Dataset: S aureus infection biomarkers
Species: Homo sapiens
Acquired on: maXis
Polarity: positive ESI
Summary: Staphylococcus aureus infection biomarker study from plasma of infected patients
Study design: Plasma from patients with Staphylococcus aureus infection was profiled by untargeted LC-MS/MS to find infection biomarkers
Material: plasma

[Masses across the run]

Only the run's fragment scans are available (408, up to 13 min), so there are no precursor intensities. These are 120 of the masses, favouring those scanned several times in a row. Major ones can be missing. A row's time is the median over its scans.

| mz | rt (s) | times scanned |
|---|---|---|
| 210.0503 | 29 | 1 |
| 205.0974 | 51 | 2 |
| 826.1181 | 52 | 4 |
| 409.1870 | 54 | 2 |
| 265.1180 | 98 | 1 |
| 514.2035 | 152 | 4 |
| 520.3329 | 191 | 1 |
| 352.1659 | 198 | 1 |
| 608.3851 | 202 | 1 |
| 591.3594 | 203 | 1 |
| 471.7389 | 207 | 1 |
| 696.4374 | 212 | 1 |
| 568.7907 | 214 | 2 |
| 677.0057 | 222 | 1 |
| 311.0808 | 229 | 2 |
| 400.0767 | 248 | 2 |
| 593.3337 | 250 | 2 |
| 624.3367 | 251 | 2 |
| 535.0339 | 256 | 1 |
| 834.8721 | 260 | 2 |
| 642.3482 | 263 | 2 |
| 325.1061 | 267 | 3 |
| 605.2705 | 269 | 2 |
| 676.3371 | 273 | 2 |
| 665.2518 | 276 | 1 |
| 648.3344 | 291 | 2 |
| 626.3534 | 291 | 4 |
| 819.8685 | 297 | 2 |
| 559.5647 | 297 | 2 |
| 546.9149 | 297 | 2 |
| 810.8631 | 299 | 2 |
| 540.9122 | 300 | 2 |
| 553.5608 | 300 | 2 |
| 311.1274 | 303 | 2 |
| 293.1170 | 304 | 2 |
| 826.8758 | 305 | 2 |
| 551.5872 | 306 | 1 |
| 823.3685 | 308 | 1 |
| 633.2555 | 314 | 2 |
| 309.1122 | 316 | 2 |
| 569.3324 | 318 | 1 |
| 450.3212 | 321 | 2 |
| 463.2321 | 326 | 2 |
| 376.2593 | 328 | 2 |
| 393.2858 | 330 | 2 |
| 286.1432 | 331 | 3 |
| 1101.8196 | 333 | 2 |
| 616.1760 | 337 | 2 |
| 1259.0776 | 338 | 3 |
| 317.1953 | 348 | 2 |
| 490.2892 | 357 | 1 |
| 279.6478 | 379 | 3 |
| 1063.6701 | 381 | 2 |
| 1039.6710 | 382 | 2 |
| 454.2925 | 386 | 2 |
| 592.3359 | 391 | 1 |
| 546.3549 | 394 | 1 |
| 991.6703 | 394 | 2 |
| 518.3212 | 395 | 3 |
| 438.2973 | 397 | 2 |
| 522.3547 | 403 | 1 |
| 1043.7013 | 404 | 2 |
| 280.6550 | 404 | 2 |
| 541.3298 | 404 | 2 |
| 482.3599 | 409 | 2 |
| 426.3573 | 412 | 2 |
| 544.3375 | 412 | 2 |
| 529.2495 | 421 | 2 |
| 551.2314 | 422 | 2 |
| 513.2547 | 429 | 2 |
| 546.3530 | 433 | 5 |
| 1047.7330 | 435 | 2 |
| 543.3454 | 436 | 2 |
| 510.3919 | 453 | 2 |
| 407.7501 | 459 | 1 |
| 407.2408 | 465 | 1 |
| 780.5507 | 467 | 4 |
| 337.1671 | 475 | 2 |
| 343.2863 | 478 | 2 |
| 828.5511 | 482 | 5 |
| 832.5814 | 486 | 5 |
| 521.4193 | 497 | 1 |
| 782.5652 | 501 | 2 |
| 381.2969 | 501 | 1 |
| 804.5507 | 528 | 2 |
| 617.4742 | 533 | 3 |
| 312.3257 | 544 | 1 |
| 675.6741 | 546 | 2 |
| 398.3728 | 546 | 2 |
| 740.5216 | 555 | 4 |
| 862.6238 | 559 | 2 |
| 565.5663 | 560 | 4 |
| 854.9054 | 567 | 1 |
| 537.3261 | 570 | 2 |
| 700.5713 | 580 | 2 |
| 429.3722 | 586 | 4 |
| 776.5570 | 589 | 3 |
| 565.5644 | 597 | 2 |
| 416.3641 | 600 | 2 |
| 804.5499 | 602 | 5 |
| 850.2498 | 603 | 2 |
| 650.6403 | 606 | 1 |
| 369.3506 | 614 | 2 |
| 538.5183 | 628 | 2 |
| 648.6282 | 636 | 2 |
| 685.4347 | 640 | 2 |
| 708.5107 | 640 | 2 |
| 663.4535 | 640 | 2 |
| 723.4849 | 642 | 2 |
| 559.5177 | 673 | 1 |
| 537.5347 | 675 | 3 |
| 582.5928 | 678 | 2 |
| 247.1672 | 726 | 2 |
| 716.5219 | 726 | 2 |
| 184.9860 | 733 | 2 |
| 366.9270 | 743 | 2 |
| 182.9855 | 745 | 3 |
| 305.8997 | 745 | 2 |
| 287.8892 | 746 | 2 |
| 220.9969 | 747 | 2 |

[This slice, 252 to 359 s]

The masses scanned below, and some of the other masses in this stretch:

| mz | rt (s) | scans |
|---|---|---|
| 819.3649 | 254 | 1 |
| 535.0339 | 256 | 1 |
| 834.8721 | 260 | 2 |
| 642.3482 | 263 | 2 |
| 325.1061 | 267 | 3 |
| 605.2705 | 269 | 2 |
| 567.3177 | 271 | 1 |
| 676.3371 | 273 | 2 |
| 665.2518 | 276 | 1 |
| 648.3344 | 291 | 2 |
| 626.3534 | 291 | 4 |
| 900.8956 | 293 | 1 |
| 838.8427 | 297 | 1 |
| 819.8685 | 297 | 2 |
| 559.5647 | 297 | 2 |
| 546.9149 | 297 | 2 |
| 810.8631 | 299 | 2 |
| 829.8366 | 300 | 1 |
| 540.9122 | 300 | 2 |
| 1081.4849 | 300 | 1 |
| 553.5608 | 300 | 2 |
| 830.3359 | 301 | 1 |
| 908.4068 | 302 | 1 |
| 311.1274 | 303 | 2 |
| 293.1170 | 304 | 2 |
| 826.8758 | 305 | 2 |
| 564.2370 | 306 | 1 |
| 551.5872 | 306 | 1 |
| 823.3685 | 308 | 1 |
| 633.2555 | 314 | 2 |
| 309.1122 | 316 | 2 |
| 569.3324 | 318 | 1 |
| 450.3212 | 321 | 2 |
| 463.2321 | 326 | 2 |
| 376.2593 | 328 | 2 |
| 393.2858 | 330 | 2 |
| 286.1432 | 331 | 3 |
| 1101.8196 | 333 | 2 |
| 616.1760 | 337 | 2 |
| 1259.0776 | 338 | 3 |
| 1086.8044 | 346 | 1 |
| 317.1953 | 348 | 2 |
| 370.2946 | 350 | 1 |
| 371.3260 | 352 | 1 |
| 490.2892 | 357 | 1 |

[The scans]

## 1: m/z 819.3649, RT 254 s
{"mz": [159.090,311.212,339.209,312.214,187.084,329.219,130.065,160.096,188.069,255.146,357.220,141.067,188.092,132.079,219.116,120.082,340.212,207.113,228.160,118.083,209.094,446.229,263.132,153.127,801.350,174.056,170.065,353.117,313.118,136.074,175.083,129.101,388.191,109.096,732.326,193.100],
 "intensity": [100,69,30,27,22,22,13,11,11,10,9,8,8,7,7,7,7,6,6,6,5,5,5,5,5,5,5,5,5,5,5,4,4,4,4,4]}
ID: Tentative composition C40H51N8O11+. Estimated probability 0.54.
Fragment ions:
- 130.065 = C9H8N+
- 141.067 = C6H9N2O2+
- 153.127 = C10H17O+
- 170.065 = C4H12NO6+
- 175.083 = C5H11N4O3+
- 188.092 = C8H14NO4+
- 193.100 = C15H13+
- 207.113 = C11H15N2O2+
- 228.160 = C12H22NO3+
- 311.212 = C20H27N2O+
- 313.118 = C17H17N2O4+
- 339.209 = C10H27N8O5+
- 732.326 = C38H46N5O10+ (C2H5N3O lost)

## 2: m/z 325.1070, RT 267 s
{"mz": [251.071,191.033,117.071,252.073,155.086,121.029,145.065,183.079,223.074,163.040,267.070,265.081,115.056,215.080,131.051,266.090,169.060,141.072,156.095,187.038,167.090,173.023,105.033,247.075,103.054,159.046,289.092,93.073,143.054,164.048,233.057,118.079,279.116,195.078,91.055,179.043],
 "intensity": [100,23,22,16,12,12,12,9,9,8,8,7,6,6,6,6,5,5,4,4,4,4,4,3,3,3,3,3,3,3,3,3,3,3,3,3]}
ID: By mass alone: 169.060 C7H9N2O3+, 155.086 C12H11+, 117.071 C9H9+. Formula: undetermined. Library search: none.

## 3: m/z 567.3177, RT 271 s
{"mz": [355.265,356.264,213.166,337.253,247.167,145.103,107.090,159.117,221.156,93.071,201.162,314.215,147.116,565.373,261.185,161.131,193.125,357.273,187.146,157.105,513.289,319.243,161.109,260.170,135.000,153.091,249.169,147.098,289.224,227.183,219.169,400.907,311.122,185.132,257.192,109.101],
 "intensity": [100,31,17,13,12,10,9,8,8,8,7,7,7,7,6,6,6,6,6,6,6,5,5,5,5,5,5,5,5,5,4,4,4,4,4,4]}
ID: Ion C30H47O10+, likely [M+H]+ of C30H46O10; structure open. Estimated probability 0.77. Class: Steroids and steroid derivatives.
Chance of each structure for C30H48O11 [M+H-H2O]+:
- Cholic acid glucuronide, CC(CCC(=O)O)C1CCC2C3C(O)CC4CC(OC5OC(C(=O)O)C(O)C(O)C5O)CCC4(C)C3CC(O)C12C, p=0.10
- other, p=0.90
Fragment ions:
- 93.071 = C7H9+
- 153.091 = C9H13O2+
- 159.117 = C12H15+
- 185.132 = C14H17+
- 249.169 = C12H25O5+
- 261.185 = C17H25O2+
- 337.253 = C24H33O+
- 355.265 = C24H35O2+

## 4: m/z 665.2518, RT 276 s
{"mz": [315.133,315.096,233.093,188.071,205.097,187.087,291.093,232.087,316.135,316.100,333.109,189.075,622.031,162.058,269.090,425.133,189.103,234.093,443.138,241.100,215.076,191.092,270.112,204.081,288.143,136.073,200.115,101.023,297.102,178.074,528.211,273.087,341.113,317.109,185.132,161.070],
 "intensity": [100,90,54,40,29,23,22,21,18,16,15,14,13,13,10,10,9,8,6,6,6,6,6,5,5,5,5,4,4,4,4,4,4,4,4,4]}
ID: Ranked ion formulas (unconfirmed): C35H41N2O9S+, score 0.11. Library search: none.

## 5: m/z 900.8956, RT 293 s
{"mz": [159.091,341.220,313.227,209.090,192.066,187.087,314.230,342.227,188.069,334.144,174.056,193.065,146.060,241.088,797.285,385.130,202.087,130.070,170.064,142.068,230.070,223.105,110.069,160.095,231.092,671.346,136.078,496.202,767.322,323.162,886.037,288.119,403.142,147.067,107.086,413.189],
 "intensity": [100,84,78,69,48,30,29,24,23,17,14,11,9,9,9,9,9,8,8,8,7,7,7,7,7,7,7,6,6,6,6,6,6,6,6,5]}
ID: By mass alone: 159.091 C10H11N2+, 107.086 C8H11+. Possible markers: 159.091 (tryptophan immonium). Formula: undetermined. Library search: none.

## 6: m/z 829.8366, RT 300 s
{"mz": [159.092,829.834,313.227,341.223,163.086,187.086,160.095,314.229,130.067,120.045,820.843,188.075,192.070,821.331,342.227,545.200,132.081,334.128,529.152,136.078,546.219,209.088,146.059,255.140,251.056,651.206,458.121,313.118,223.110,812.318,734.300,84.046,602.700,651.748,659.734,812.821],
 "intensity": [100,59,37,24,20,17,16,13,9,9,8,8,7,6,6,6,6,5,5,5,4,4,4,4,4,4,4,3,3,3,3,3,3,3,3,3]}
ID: By mass alone: 159.092 C10H11N2+, 132.081 C9H10N+. Possible markers: 159.092 (tryptophan immonium). Formula: undetermined. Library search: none.

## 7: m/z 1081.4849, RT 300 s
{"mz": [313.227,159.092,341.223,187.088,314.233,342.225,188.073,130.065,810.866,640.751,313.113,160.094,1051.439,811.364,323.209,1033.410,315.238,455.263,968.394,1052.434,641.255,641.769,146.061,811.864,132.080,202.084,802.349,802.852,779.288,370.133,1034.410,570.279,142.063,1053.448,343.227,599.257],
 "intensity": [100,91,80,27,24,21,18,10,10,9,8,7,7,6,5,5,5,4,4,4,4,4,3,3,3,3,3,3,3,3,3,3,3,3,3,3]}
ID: By mass alone: 159.092 C10H11N2+, 130.065 C9H8N+. Possible markers: 159.092 (tryptophan immonium). Formula: undetermined. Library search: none.

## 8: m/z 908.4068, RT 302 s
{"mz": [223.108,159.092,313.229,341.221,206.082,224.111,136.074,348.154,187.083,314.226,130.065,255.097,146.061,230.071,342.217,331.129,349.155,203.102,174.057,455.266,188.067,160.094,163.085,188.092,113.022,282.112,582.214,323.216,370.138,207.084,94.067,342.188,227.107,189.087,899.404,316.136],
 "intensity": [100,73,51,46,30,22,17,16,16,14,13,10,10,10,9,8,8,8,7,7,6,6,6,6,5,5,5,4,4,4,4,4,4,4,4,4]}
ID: By mass alone: 159.092 C10H11N2+, 130.065 C9H8N+. Possible markers: 159.092 (tryptophan immonium). Formula: undetermined. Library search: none.

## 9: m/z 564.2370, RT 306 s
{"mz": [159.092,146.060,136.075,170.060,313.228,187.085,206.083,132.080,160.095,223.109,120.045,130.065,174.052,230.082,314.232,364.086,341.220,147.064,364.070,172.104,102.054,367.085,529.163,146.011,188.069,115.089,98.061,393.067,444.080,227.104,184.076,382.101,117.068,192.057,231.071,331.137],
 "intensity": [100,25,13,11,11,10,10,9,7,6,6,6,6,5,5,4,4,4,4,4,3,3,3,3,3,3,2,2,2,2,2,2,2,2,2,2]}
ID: By mass alone: 159.092 C10H11N2+, 132.080 C9H10N+, 130.065 C9H8N+. Possible markers: 159.092 (tryptophan immonium). Formula: undetermined. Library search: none.

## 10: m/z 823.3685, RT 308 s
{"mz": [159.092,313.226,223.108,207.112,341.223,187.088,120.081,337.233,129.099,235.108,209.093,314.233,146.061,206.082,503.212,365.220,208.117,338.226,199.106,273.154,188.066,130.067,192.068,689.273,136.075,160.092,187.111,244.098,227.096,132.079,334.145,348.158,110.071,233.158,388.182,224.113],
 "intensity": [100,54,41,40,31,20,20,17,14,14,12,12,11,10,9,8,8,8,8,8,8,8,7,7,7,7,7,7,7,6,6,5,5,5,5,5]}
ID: By mass alone: 159.092 C10H11N2+, 120.081 C8H10N+, 110.071 C5H8N3+. Possible markers: 159.092 (tryptophan immonium), 120.081 (phenylalanine immonium). Formula: undetermined. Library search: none.

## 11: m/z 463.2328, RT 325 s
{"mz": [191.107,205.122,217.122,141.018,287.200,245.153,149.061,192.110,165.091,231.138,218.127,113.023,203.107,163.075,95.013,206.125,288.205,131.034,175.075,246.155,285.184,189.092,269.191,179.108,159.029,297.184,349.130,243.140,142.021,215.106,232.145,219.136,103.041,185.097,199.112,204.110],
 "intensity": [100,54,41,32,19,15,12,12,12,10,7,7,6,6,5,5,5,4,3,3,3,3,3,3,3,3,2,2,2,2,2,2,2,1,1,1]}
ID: Ion formula C25H35O8+; adduct and structure open. Estimated probability 0.98.
Fragment ions:
- 95.013 = C5H3O2+
- 113.023 = C5H5O3+
- 131.034 = C5H7O4+
- 141.018 = C6H5O4+
- 149.061 = C9H9O2+
- 163.075 = C10H11O2+
- 165.091 = C10H13O2+
- 191.107 = C12H15O2+
- 203.107 = C13H15O2+
- 205.122 = C13H17O2+
- 217.122 = C14H17O2+
- 231.138 = C15H19O2+
- 245.153 = C16H21O2+
- 287.200 = C19H27O2+

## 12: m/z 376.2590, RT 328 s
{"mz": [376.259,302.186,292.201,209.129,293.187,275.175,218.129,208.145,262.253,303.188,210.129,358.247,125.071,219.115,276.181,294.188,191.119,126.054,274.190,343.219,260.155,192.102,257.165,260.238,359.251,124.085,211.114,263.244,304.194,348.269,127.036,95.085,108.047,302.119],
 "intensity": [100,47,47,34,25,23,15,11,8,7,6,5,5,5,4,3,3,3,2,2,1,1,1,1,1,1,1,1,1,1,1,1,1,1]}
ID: Ion formula C21H34N3O3+; adduct and structure open. Estimated probability 0.94. Class: Benzene and substituted derivatives.
Fragment ions:
- 125.071 = C6H9N2O+
- 126.054 = C6H8NO2+
- 191.119 = C11H15N2O+
- 208.145 = C11H18N3O+
- 209.129 = C11H17N2O2+
- 218.129 = C12H16N3O+
- 262.253 = C18H32N+
- 275.175 = C16H23N2O2+
- 292.201 = C16H26N3O2+ (C5H8O lost)
- 293.187 = C16H25N2O3+ (C5H9N lost)
- 302.186 = C17H24N3O2+ (C4H10O lost)
- 376.259 = precursor

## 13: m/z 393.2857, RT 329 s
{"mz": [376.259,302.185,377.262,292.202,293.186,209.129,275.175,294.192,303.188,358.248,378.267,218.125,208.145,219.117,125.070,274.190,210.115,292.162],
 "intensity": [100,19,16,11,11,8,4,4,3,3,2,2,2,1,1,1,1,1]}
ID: Tentatively CC(C)(C)C(=O)Nc1cc(NC(=O)C(C)(C)C)cc(NC(=O)C(C)(C)C)c1 (C21H33N3O3, [M+NH4]+). Estimated probability 0.67. Class: Benzene and substituted derivatives.
Chance of each structure for C21H33N3O3 [M+NH4]+:
- CC(C)(C)C(=O)Nc1cc(NC(=O)C(C)(C)C)cc(NC(=O)C(C)(C)C)c1, p=0.67
- N-[3,5-bis(2-methylbutanoylamino)phenyl]-2-methylbutanamide, CCC(C)C(=O)Nc1cc(NC(=O)C(C)CC)cc(NC(=O)C(C)CC)c1, p=0.05
- other, p=0.28
Fragment ions:
- 209.129 = C11H17N2O2+
- 275.175 = C16H23N2O2+
- 292.202 = C16H26N3O2+
- 293.186 = C16H25N2O3+
- 376.259 = C21H34N3O3+ (NH3 lost)

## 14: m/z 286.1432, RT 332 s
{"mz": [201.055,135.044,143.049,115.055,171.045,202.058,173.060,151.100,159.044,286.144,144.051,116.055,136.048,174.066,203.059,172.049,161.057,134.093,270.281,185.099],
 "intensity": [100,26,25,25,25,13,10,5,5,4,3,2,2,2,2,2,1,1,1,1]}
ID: [M+H]+, C17H19NO3, O=C(C=CC=Cc1ccc2c(c1)OCO2)N1CCCCC1, Piperine [level 2]. (Alkaloids and derivatives).
Fragment ions:
- 115.055 = C9H7+
- 135.044 = C8H7O2+
- 143.049 = C10H7O+
- 159.044 = C10H7O2+
- 173.060 = C11H9O2+
- 201.055 = C12H9O3+ (C5H11N lost)
- 286.144 = precursor

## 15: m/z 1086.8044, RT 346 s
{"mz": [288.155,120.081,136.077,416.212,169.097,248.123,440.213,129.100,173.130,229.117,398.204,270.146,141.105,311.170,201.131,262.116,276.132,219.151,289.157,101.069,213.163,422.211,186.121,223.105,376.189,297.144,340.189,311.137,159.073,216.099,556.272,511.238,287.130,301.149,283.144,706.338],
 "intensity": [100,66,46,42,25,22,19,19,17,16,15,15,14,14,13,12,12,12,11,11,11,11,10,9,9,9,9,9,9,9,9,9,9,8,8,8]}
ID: By mass alone: 120.081 C8H10N+. Possible markers: 120.081 (phenylalanine immonium). Formula: undetermined. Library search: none.

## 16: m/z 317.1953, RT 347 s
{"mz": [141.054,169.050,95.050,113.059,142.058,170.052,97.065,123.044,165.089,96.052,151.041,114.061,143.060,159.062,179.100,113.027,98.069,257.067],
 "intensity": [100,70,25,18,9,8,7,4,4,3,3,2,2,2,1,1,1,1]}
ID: Ion C16H29O6+, likely [M+H]+ of C16H28O6; structure open. Estimated probability 0.98.
Fragment ions:
- 97.065 = C6H9O+
- 113.059 = C6H9O2+
- 123.044 = C7H7O2+
- 141.054 = C7H9O3+
- 169.050 = C8H9O4+

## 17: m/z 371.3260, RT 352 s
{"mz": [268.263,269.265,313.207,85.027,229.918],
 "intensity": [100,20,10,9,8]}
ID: Ranked ion formulas (unconfirmed): C21H43N2O3+, score 0.20. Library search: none.

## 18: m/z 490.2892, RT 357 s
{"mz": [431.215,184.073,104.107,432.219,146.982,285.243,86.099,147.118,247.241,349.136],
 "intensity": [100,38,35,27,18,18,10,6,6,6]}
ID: Tentative: LPC 14:0 (C22H46NO7P, [M+Na]+). The spectrum gives chain length, not branching or attachment site. (lysophosphatidylcholine).
Fragment ions:
- 104.107 = C5H14NO+
- 146.982 = C2H5NaO4P+
- 285.243 = C17H33O3+
- 431.215 = C19H37NaO7P+ (C3H9N lost)

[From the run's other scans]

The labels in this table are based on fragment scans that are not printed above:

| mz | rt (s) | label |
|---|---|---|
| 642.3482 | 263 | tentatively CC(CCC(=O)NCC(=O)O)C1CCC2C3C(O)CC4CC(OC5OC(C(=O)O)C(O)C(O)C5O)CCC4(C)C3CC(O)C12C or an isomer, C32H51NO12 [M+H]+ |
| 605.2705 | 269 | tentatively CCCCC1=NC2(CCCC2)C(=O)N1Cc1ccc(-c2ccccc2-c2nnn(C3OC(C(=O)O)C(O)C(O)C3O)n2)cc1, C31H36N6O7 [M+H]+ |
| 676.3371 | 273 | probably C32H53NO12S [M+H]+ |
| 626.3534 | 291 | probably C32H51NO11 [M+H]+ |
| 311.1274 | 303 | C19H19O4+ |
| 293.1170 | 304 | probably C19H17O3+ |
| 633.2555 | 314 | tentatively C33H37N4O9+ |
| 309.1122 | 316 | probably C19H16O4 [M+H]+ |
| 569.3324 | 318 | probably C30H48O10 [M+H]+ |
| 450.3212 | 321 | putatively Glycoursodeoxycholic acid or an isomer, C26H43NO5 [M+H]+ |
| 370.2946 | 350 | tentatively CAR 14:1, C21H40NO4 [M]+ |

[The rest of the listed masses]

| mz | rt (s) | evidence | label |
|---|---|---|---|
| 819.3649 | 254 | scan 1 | tentatively C40H51N8O11+ |
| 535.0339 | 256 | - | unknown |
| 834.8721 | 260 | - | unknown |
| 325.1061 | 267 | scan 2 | unknown |
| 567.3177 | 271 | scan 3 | probably C30H46O10 [M+H]+ |
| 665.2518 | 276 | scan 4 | unknown |
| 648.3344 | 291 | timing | probably [M+Na]+ of the molecule that gives 626.3534 (C32H51NO11) |
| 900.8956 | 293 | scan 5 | unknown |
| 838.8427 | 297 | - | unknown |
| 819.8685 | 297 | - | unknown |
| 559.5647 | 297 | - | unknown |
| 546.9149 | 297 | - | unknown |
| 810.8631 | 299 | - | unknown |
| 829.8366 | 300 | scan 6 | unknown |
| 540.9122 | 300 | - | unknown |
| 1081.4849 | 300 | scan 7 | unknown |
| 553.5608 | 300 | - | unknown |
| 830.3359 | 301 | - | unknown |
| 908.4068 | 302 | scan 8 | unknown |
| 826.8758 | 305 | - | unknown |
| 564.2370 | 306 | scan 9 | unknown |
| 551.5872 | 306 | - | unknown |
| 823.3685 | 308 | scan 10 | unknown |
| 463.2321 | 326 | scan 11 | C25H35O8+ |
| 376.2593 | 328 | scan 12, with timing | probably [M+H]+ of the molecule that gives 393.2858 (C21H33N3O3), usually a lab contaminant |
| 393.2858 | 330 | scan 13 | tentatively CC(C)(C)C(=O)Nc1cc(NC(=O)C(C)(C)C)cc(NC(=O)C(C)(C)C)c1, C21H33N3O3 [M+NH4]+, usually a lab contaminant |
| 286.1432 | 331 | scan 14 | putatively Piperine, C17H19NO3 [M+H]+ |
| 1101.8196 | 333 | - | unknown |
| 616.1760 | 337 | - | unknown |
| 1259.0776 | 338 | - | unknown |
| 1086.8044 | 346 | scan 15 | unknown |
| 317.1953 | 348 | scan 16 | probably C16H28O6 [M+H]+ |
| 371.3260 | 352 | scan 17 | unknown |
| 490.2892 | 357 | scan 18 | tentatively LPC 14:0 or an isomer, C22H46NO7P [M+Na]+ |

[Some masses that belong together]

- At 291 s, 2 masses probably come from one molecule, C32H51NO11: 626.3534 [M+H]+ and 648.3344 [M+Na]+.
- At 330 s, 2 masses probably come from one molecule, tentatively CC(C)(C)C(=O)Nc1cc(NC(=O)C(C)(C)C)cc(NC(=O)C(C)(C)C)c1 (C21H33N3O3), usually a lab contaminant: 393.2858 [M+NH4]+ and 376.2593 [M+H]+.